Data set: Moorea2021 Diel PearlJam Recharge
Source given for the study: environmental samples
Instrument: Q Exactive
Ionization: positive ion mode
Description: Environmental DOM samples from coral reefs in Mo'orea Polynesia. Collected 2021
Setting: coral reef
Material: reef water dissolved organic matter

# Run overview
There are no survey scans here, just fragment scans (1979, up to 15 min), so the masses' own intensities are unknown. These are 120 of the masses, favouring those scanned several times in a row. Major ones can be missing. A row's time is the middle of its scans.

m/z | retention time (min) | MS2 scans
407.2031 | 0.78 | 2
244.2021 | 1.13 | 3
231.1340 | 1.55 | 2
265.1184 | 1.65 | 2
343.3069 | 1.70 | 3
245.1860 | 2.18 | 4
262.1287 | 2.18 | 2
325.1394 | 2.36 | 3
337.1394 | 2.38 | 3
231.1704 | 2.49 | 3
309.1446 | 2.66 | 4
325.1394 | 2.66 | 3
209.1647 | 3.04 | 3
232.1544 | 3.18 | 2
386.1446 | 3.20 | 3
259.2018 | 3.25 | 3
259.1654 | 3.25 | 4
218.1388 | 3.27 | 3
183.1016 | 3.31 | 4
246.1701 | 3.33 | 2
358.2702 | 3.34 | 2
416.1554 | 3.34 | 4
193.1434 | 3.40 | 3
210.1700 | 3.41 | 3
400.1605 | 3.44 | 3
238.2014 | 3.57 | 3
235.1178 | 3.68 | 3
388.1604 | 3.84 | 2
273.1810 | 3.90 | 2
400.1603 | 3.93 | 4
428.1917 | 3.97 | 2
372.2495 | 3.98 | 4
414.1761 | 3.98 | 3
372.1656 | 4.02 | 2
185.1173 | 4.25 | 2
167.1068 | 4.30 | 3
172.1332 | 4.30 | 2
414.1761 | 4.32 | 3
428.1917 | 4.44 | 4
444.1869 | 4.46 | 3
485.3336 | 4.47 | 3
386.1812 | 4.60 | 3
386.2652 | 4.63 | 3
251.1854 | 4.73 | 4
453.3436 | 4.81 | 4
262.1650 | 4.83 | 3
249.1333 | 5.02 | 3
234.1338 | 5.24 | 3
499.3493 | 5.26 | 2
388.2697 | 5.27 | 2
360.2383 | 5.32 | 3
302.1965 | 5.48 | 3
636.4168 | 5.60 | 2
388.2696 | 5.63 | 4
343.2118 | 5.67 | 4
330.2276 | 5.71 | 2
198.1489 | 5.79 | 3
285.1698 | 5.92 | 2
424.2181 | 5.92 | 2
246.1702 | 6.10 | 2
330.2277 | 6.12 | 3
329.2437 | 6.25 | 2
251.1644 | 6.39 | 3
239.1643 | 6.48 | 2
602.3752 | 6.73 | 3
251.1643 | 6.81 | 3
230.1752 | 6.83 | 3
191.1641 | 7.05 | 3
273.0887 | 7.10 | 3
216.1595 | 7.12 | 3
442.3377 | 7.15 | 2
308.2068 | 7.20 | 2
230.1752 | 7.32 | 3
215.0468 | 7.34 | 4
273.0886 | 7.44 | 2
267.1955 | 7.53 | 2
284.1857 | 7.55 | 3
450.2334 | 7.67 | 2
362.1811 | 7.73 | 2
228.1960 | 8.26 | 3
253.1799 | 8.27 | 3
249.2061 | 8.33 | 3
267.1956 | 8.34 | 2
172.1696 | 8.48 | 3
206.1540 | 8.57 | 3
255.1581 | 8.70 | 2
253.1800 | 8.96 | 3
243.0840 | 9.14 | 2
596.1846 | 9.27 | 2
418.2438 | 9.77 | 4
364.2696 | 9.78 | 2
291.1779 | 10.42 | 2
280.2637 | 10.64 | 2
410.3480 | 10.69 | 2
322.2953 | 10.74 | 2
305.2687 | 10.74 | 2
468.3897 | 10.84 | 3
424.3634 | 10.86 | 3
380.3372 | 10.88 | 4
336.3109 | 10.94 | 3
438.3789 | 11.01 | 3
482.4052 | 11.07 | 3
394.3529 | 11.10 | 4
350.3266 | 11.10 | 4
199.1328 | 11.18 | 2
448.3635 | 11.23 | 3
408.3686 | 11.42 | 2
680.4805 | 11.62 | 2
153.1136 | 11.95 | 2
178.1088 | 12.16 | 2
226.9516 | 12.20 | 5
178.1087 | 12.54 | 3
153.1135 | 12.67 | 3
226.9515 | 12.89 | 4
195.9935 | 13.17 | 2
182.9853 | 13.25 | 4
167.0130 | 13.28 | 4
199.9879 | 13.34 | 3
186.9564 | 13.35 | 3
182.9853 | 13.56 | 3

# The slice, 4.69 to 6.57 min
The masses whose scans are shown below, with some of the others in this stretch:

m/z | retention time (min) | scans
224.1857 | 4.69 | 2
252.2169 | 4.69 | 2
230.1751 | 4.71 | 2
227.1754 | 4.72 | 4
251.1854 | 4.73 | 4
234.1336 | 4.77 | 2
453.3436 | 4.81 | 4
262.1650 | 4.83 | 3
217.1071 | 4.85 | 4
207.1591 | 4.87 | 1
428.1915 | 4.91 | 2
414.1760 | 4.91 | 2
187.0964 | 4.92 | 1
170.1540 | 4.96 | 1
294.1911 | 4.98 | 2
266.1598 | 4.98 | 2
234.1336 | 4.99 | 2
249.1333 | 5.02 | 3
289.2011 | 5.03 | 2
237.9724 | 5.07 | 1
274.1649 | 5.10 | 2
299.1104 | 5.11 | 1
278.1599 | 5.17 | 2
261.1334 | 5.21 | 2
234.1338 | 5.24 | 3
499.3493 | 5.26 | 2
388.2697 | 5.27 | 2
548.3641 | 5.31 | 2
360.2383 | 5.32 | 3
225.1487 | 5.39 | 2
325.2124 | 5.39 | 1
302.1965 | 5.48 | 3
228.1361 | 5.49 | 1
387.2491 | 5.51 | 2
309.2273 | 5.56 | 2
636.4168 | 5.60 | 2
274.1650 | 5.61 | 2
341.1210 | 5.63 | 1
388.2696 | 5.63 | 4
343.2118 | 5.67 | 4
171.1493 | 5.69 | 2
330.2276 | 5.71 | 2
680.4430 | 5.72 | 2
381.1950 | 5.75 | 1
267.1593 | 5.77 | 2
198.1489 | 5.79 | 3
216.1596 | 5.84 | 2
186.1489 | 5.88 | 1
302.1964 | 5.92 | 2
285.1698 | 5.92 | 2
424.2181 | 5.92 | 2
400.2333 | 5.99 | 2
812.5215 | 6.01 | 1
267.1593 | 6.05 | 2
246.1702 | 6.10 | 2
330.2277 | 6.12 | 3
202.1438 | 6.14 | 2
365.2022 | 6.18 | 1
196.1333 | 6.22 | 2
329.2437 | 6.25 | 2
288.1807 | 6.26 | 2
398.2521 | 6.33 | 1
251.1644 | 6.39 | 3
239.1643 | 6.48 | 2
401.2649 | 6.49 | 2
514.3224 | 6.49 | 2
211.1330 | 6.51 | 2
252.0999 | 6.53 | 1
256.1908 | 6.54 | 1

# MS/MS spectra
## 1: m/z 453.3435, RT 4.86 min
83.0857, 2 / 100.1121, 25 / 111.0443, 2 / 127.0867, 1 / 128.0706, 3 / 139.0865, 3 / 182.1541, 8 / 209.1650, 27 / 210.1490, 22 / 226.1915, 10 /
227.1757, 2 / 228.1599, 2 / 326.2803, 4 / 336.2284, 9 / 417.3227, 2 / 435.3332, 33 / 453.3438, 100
Composition C24H45N4O4+; not identified further. Class: Lactams.
Peaks: 83.0857 C6H11+; 100.1121 C6H14N+; 111.0443 C6H7O2+; 127.0867 C6H11N2O+; 128.0706 C6H10NO2+; 139.0865 C7H11N2O+; 182.1541 C11H20NO+; 209.1650 C12H21N2O+; 210.1490 C12H20NO2+; 226.1915 C12H24N3O+; 227.1757 C12H23N2O2+; 228.1599 C12H22NO3+; 326.2803 C18H36N3O2+; 336.2284 C18H30N3O3+; 417.3227 C24H41N4O2+ (2 H2O lost); 435.3332 C24H43N4O3+ (H2O lost); 453.3438 C24H45N4O4+ precursor

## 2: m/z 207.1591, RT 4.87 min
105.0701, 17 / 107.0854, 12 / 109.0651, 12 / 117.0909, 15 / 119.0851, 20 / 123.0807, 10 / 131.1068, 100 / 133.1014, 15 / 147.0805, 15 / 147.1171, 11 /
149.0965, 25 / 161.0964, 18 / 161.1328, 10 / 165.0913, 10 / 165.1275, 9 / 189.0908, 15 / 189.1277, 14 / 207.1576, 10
Likely formula C10H22O4 ([M+H]+, ion C10H23O4+). Class: Organooxygen compounds.
Peaks: 105.0701 C8H9+; 107.0854 C8H11+; 109.0651 C7H9O+; 117.0909 C6H13O2+ (C4H10O2 lost); 119.0851 C9H11+; 123.0807 C8H11O+; 131.1068 C7H15O2+ (C3H8O2 lost); 207.1576 C10H23O4+ precursor

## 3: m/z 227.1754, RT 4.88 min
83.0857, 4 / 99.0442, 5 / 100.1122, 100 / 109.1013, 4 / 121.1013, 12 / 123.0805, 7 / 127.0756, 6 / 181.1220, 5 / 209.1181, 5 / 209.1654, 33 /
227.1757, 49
Composition C12H23N2O2+; not identified further.
Peaks: 83.0857 C6H11+; 99.0442 C5H7O2+; 100.1122 C6H14N+; 109.1013 C8H13+; 121.1013 C9H13+; 123.0805 C8H11O+; 127.0756 C7H11O2+; 181.1220 C11H17O2+ (CH6N2 lost); 209.1654 C12H21N2O+ (H2O lost); 227.1757 C12H23N2O2+ precursor

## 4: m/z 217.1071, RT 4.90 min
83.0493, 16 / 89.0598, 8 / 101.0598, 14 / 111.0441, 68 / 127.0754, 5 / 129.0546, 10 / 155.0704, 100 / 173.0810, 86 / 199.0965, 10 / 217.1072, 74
Composition C10H17O5+; not identified further. May be an in-source fragment.
Peaks: 83.0493 C5H7O+; 89.0598 C4H9O2+; 101.0598 C5H9O2+; 111.0441 C6H7O2+; 127.0754 C7H11O2+ (C3H6O3 lost); 129.0546 C6H9O3+ (C4H8O2 lost); 155.0704 C8H11O3+ (C2H6O2 lost); 173.0810 C8H13O4+ (C2H4O lost); 199.0965 C10H15O4+ (H2O lost); 217.1072 C10H17O5+ precursor

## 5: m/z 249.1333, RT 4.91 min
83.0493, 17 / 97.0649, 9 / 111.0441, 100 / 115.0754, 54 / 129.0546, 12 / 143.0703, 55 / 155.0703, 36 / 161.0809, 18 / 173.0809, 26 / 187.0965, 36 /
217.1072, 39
Composition C11H21O6+; not identified further.
Peaks: 83.0493 C5H7O+; 97.0649 C6H9O+; 111.0441 C6H7O2+; 115.0754 C6H11O2+; 129.0546 C6H9O3+; 143.0703 C7H11O3+; 155.0703 C8H11O3+; 161.0809 C7H13O4+ (C4H8O2 lost); 173.0809 C8H13O4+ (C3H8O2 lost); 187.0965 C9H15O4+ (C2H6O2 lost); 217.1072 C10H17O5+ (CH4O lost)

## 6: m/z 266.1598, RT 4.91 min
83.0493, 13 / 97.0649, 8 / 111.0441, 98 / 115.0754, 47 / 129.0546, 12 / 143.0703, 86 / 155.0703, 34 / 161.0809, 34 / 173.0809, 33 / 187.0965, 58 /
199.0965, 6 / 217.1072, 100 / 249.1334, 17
Likely formula C11H20O6 ([M+NH4]+, ion C11H24NO6+).
Peaks: 83.0493 C5H7O+; 97.0649 C6H9O+; 111.0441 C6H7O2+; 115.0754 C6H11O2+; 129.0546 C6H9O3+; 143.0703 C7H11O3+; 155.0703 C8H11O3+; 161.0809 C7H13O4+; 173.0809 C8H13O4+; 187.0965 C9H15O4+; 199.0965 C10H15O4+; 217.1072 C10H17O5+; 249.1334 C11H21O6+ (NH3 lost)
Candidates for C11H20O6 [M+NH4]+, with the chance of each: 6-O-[2-(2-hydroxyethoxy)ethyl] 1-O-methyl hexanedioate, COC(=O)CCCCC(=O)OCCOCCO (in silico) (0.15); O=C(O)CCCCCC(=O)OCCOCCO (in silico) (0.03); other (0.82)

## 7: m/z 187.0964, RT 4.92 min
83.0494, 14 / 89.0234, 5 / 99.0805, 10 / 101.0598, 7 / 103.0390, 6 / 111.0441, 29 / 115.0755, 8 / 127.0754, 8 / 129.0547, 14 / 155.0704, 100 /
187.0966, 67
Composition C9H15O4+; not identified further.
Peaks: 83.0494 C5H7O+; 89.0234 C3H5O3+ (C6H10O lost); 99.0805 C6H11O+ (C3H4O3 lost); 101.0598 C5H9O2+ (C4H6O2 lost); 103.0390 C4H7O3+ (C5H8O lost); 111.0441 C6H7O2+ (C3H8O2 lost); 115.0755 C6H11O2+ (C3H4O2 lost); 127.0754 C7H11O2+ (C2H4O2 lost); 129.0547 C6H9O3+ (C3H6O lost); 155.0704 C8H11O3+ (CH4O lost); 187.0966 C9H15O4+ precursor

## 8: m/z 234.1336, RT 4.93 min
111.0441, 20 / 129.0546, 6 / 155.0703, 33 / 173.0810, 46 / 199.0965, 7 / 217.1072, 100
Composition C10H20NO5+; not identified further.
Peaks: 111.0441 C6H7O2+; 129.0546 C6H9O3+; 155.0703 C8H11O3+; 173.0810 C8H13O4+ (C2H7NO lost); 199.0965 C10H15O4+ (H2O + NH3 lost); 217.1072 C10H17O5+ (NH3 lost)

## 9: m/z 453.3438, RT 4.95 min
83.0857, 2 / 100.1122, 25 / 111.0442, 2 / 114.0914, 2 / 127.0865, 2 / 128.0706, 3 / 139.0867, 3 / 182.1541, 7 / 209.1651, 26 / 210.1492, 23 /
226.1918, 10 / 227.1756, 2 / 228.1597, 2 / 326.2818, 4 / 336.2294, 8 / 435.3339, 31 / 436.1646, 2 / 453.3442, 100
Composition C24H45N4O4+; not identified further. Class: Lactams.
Peaks: 83.0857 C6H11+; 100.1122 C6H14N+; 111.0442 C6H7O2+; 114.0914 C6H12NO+; 127.0865 C6H11N2O+; 128.0706 C6H10NO2+; 139.0867 C7H11N2O+; 182.1541 C11H20NO+; 209.1651 C12H21N2O+; 210.1492 C12H20NO2+; 226.1918 C12H24N3O+; 227.1756 C12H23N2O2+; 228.1597 C12H22NO3+; 336.2294 C18H30N3O3+; 435.3339 C24H43N4O3+ (H2O lost); 453.3442 C24H45N4O4+ precursor

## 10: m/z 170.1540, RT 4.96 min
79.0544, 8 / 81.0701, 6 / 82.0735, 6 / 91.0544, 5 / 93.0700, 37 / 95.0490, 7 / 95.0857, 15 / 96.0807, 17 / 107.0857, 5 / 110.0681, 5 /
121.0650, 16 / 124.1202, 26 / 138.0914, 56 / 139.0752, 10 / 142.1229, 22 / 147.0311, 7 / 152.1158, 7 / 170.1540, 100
Best ion formula, uncertain: C10H20NO+. May be an in-source fragment.

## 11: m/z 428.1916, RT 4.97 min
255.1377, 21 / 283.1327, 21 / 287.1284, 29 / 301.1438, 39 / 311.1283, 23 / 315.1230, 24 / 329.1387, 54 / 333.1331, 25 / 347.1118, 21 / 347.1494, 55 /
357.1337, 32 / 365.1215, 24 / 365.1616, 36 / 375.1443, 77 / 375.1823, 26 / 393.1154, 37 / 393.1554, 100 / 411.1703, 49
Likely formula C20H26O9 ([M+NH4]+, ion C20H30NO9+).
Peaks: 255.1377 C17H19O2+; 283.1327 C18H19O3+; 287.1284 C17H19O4+; 301.1438 C18H21O4+; 311.1283 C19H19O4+; 315.1230 C18H19O5+; 329.1387 C19H21O5+; 333.1331 C18H21O6+; 347.1118 C18H19O7+; 347.1494 C19H23O6+; 357.1337 C20H21O6+; 375.1443 C20H23O7+ (2 H2O + NH3 lost); 393.1554 C20H25O8+ (H2O + NH3 lost)

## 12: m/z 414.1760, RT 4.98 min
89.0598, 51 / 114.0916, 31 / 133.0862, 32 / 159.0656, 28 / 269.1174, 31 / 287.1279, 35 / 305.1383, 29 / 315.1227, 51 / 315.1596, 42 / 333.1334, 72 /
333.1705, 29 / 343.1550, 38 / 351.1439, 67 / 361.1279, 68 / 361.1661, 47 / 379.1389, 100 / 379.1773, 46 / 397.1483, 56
Composition C19H28NO9+; not identified further.
Peaks: 89.0598 C4H9O2+; 133.0862 C6H13O3+; 159.0656 C7H11O4+; 269.1174 C17H17O3+; 287.1279 C17H19O4+; 305.1383 C17H21O5+; 315.1227 C18H19O5+; 333.1334 C18H21O6+; 351.1439 C18H23O7+ (CH5NO2 lost); 361.1279 C19H21O7+ (2 H2O + NH3 lost); 379.1389 C19H23O8+ (H2O + NH3 lost)

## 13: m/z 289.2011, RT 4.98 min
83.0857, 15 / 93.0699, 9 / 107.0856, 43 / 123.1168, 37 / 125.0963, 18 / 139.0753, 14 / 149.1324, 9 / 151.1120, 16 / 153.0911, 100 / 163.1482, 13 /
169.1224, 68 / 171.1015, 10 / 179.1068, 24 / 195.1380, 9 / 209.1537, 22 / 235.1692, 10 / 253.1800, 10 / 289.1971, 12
Likely formula C15H28O5 ([M+H]+, ion C15H29O5+).
Peaks: 83.0857 C6H11+; 93.0699 C7H9+; 107.0856 C8H11+; 123.1168 C9H15+; 125.0963 C8H13O+; 139.0753 C8H11O2+; 149.1324 C11H17+; 151.1120 C10H15O+; 153.0911 C9H13O2+; 163.1482 C12H19+; 169.1224 C10H17O2+; 171.1015 C9H15O3+; 195.1380 C12H19O2+; 209.1537 C13H21O2+; 235.1692 C15H23O2+ (3 H2O lost); 253.1800 C15H25O3+ (2 H2O lost)

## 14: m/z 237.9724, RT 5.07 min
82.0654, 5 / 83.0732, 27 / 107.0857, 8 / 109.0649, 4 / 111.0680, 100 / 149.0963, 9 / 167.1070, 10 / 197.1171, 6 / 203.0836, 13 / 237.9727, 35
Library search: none. No confident formula.

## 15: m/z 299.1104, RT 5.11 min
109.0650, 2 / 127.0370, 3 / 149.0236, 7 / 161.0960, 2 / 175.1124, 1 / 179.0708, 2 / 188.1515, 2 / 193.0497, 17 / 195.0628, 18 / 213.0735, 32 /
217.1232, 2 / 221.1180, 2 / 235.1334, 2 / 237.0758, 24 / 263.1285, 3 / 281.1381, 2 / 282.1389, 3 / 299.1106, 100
Likely formula C12H20O7 ([M+Na]+, ion C12H20NaO7+).
Peaks: 109.0650 C7H9O+; 127.0370 C4H8NaO3+; 149.0236 C8H5O3+; 161.0960 C11H13O+; 179.0708 C10H11O3+; 193.0497 C10H9O4+; 195.0628 C8H12NaO4+; 213.0735 C8H14NaO5+ (C4H6O2 lost); 299.1106 C12H20NaO7+ precursor
Candidates for C12H20O7 [M+Na]+, with the chance of each: 3R-[3R-(3R-Hydroxybutyryloxy)-butyryloxy)buteric acid, CC(O)CC(=O)OC(C)CC(=O)OC(C)CC(=O)O (0.15); other (0.85)

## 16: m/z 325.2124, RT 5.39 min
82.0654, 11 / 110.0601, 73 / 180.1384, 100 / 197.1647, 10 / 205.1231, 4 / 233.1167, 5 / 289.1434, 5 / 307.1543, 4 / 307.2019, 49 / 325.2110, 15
Best ion formula, uncertain: C17H29N2O4+.
Peaks: 82.0654 C5H8N+; 110.0601 C6H8NO+; 180.1384 C11H18NO+; 197.1647 C11H21N2O+; 205.1231 C13H17O2+; 233.1167 C14H17O3+; 307.2019 C17H27N2O3+ (H2O lost); 325.2110 C17H29N2O4+ precursor

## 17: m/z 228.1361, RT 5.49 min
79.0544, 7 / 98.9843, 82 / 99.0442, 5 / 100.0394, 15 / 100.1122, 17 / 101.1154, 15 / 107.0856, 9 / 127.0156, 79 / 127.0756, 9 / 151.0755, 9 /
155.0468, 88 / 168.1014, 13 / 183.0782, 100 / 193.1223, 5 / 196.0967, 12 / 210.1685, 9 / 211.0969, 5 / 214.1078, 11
Likely formula C8H19O4P ([M+NH4]+, ion C8H23NO4P+). Class: Organic phosphoric acids and derivatives.
Peaks: 79.0544 C6H7+; 98.9843 H4O4P+; 107.0856 C8H11+; 127.0156 C2H8O4P+; 155.0468 C4H12O4P+ (C4H11N lost); 183.0782 C6H16O4P+ (C2H7N lost)
Candidates for C8H19O4P [M+NH4]+, with the chance of each: butyl diethyl phosphate, CCCCOP(=O)(OCC)OCC (0.40); diethyl 2-methylpropyl phosphate, CCOP(=O)(OCC)OCC(C)C (0.03); other (0.57)

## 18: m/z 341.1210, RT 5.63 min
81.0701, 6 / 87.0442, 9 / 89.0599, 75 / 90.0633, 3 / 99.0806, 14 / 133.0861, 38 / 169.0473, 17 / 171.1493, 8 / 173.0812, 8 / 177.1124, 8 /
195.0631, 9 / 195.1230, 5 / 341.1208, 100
Likely formula C14H22O8 ([M+Na]+, ion C14H22NaO8+).
Peaks: 81.0701 C6H9+; 87.0442 C4H7O2+; 89.0599 C4H9O2+; 99.0806 C6H11O+; 133.0861 C6H13O3+; 169.0473 C6H10NaO4+; 173.0812 C8H13O4+; 177.1124 C8H17O4+; 195.0631 C8H12NaO4+; 195.1230 C8H19O5+; 341.1208 C14H22NaO8+ precursor

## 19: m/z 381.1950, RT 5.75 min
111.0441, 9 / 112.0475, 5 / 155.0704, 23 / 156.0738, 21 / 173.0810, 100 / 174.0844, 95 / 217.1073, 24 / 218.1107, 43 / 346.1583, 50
Composition C16H30NO9+; not identified further. What was isolated is the M+1 isotope of that ion.

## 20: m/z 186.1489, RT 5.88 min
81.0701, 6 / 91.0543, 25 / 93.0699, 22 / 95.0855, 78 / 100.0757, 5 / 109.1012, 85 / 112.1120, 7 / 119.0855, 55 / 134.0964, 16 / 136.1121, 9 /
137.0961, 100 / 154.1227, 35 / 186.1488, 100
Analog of gabapentin (NCC1(CC(=O)O)CCCCC1); mass difference +14.0157, +CH2. Likely C10H19NO2, observed as [M+H]+. The link is tentative.
Peaks: 81.0701 C6H9+; 91.0543 C7H7+; 93.0699 C7H9+; 95.0855 C7H11+ (C3H9NO2 lost); 109.1012 C8H13+ (C2H7NO2 lost); 112.1120 C7H14N+ (C3H6O2 lost); 119.0855 C9H11+; 136.1121 C9H14N+; 137.0961 C9H13O+; 154.1227 C9H16NO+ (CH4O lost); 186.1488 C10H20NO2+ precursor

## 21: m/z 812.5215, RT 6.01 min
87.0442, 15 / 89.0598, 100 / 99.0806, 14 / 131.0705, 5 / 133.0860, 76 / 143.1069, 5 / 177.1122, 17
Likely formula C36H74O18 ([M+NH4]+, ion C36H78NO18+). Class: Organooxygen compounds.
Peaks: 87.0442 C4H7O2+; 89.0598 C4H9O2+; 99.0806 C6H11O+; 131.0705 C6H11O3+; 133.0860 C6H13O3+; 143.1069 C8H15O2+; 177.1122 C8H17O4+

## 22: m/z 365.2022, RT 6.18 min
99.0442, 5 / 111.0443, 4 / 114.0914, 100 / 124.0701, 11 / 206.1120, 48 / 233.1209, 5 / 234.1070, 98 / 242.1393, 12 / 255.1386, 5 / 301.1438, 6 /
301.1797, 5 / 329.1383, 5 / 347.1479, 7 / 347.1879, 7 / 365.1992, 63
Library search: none. No confident formula. Fragments with one fitting formula: 114.0914 C6H12NO+, 99.0442 C5H7O2+.

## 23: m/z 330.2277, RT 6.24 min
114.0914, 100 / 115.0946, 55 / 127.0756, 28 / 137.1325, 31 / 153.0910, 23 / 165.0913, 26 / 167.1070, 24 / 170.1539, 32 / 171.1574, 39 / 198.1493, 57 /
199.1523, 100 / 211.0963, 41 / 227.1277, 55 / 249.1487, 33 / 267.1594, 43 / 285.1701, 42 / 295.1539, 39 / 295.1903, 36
Composition C17H32NO5+; not identified further. This scan alone may not settle the call.
Peaks: 127.0756 C7H11O2+; 137.1325 C10H17+; 153.0910 C9H13O2+; 165.0913 C10H13O2+; 167.1070 C10H15O2+; 170.1539 C10H20NO+; 198.1493 C11H20NO2+; 227.1277 C12H19O4+; 249.1487 C15H21O3+; 267.1594 C15H23O4+; 285.1701 C15H25O5+ (C2H7N lost); 295.1903 C17H27O4+ (H2O + NH3 lost)

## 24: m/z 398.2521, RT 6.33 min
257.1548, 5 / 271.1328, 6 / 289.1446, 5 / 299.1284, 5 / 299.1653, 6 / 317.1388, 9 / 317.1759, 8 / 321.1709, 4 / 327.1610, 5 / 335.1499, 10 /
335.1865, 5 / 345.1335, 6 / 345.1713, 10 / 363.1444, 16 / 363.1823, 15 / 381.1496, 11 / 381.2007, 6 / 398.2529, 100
Composition C19H37NNaO6+; not identified further. This ion alone may not settle the call.

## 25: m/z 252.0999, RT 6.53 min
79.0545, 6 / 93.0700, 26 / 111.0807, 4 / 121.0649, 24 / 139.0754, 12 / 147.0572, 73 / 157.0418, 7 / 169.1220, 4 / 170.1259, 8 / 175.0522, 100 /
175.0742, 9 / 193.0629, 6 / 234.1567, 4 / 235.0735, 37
Likely formula C10H15ClO4 ([M+NH4]+, ion C10H19ClNO4+).
Peaks: 79.0545 C6H7+; 93.0700 C7H9+; 111.0807 C7H11O+; 121.0649 C8H9O+; 139.0754 C8H11O2+; 147.0572 C7H12ClO+; 157.0418 C8H10ClO+; 169.1220 C10H17O2+ (H2ClNO2 lost); 175.0522 C8H12ClO2+ (C2H7NO2 lost); 193.0629 C8H14ClO3+ (C2H5NO lost); 235.0735 C10H16ClO4+ (NH3 lost)

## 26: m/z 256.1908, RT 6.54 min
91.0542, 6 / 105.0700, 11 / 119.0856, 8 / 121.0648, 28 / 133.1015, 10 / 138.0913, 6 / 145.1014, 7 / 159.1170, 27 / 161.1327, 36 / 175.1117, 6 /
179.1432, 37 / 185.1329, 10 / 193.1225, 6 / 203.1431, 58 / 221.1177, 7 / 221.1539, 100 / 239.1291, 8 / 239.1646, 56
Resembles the [M+NH4]+ spectrum of Isolactarorufin (CC1(C)CC2C(C1)C(C)(O)C13CC1(COC3=O)C2O, m/z 284.1856); the precursor differs by -CO. So [M+NH4]+ of C14H22O3. Treat the relationship as a lead only.
Peaks: 91.0542 C7H7+; 105.0700 C8H9+; 119.0856 C9H11+; 121.0648 C8H9O+; 133.1015 C10H13+; 145.1014 C11H13+; 159.1170 C12H15+; 161.1327 C12H17+; 175.1117 C12H15O+; 185.1329 C14H17+; 203.1431 C14H19O+ (2 H2O + NH3 lost); 221.1539 C14H21O2+ (H2O + NH3 lost); 239.1646 C14H23O3+ (NH3 lost)

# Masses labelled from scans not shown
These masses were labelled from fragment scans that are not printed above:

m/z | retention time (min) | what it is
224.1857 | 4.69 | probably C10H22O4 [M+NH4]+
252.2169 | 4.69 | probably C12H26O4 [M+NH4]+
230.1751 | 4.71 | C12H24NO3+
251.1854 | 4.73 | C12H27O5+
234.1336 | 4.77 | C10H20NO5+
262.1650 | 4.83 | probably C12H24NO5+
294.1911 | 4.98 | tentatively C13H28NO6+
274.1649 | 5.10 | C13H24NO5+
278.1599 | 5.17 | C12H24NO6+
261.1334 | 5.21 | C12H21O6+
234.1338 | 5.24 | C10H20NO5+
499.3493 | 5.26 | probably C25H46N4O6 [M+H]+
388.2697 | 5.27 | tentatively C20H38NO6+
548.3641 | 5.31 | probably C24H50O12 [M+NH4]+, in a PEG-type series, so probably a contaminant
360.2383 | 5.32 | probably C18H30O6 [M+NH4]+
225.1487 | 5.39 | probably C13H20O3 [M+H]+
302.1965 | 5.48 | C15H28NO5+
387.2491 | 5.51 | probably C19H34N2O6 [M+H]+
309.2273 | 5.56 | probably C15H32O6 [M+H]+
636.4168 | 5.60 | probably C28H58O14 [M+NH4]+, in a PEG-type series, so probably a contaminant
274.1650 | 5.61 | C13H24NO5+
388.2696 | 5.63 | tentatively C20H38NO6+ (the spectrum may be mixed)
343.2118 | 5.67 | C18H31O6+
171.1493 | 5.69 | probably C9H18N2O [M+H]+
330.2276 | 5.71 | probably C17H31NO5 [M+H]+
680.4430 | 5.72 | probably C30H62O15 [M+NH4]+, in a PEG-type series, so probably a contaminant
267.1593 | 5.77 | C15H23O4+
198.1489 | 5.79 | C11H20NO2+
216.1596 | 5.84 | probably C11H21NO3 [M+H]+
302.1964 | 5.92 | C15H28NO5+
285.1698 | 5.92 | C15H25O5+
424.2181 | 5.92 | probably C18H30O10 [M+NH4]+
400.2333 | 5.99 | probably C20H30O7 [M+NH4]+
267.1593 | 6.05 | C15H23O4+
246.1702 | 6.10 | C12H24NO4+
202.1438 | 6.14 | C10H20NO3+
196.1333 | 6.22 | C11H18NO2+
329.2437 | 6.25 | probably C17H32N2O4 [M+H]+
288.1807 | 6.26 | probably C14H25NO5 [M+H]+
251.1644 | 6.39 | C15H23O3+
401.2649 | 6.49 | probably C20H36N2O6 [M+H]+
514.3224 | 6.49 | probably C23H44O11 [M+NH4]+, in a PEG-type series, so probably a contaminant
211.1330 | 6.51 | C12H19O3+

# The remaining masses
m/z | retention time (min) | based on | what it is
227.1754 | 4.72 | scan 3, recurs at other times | C12H23N2O2+ (perhaps background, or a peak's tail)
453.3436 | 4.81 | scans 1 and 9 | C24H45N4O4+
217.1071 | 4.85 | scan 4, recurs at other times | C10H17O5+ (perhaps background, or a peak's tail)
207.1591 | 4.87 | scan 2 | probably C10H22O4 [M+H]+
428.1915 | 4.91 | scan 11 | probably C20H26O9 [M+NH4]+
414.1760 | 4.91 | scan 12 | C19H28NO9+
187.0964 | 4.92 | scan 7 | C9H15O4+
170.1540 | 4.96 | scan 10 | tentatively C10H20NO+
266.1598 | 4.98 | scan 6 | probably C11H20O6 [M+NH4]+
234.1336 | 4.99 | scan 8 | C10H20NO5+
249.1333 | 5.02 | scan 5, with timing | probably [M+H]+ of the molecule that gives 266.1598 (C11H20O6)
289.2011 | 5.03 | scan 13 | probably C15H28O5 [M+H]+
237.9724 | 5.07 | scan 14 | unlabelled
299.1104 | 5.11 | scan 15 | probably C12H20O7 [M+Na]+
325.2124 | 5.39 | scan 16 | tentatively C17H29N2O4+
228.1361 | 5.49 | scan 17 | probably C8H19O4P [M+NH4]+
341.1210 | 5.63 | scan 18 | probably C14H22O8 [M+Na]+
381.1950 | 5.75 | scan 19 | perhaps an isotope peak of C16H30NO9+
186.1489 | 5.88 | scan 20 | probably C10H19NO2 [M+H]+
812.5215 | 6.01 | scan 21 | probably C36H74O18 [M+NH4]+, in a PEG-type series, so probably a contaminant
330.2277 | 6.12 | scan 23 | probably C17H32NO5+
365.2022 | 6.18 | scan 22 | unlabelled
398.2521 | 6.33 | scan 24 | probably C19H37NNaO6+
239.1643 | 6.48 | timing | probably [M+H]+ of the molecule that gives 256.1908 (C14H22O3)
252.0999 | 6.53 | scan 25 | probably C10H15ClO4 [M+NH4]+
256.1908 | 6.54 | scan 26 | probably C14H22O3 [M+NH4]+

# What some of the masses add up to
- At 4.98 min, 2 masses probably come from one molecule, C11H20O6: 266.1598 [M+NH4]+ and 249.1333 [M+H]+.
- At 6.54 min, 2 masses probably come from one molecule, C14H22O3: 256.1908 [M+NH4]+ and 239.1643 [M+H]+.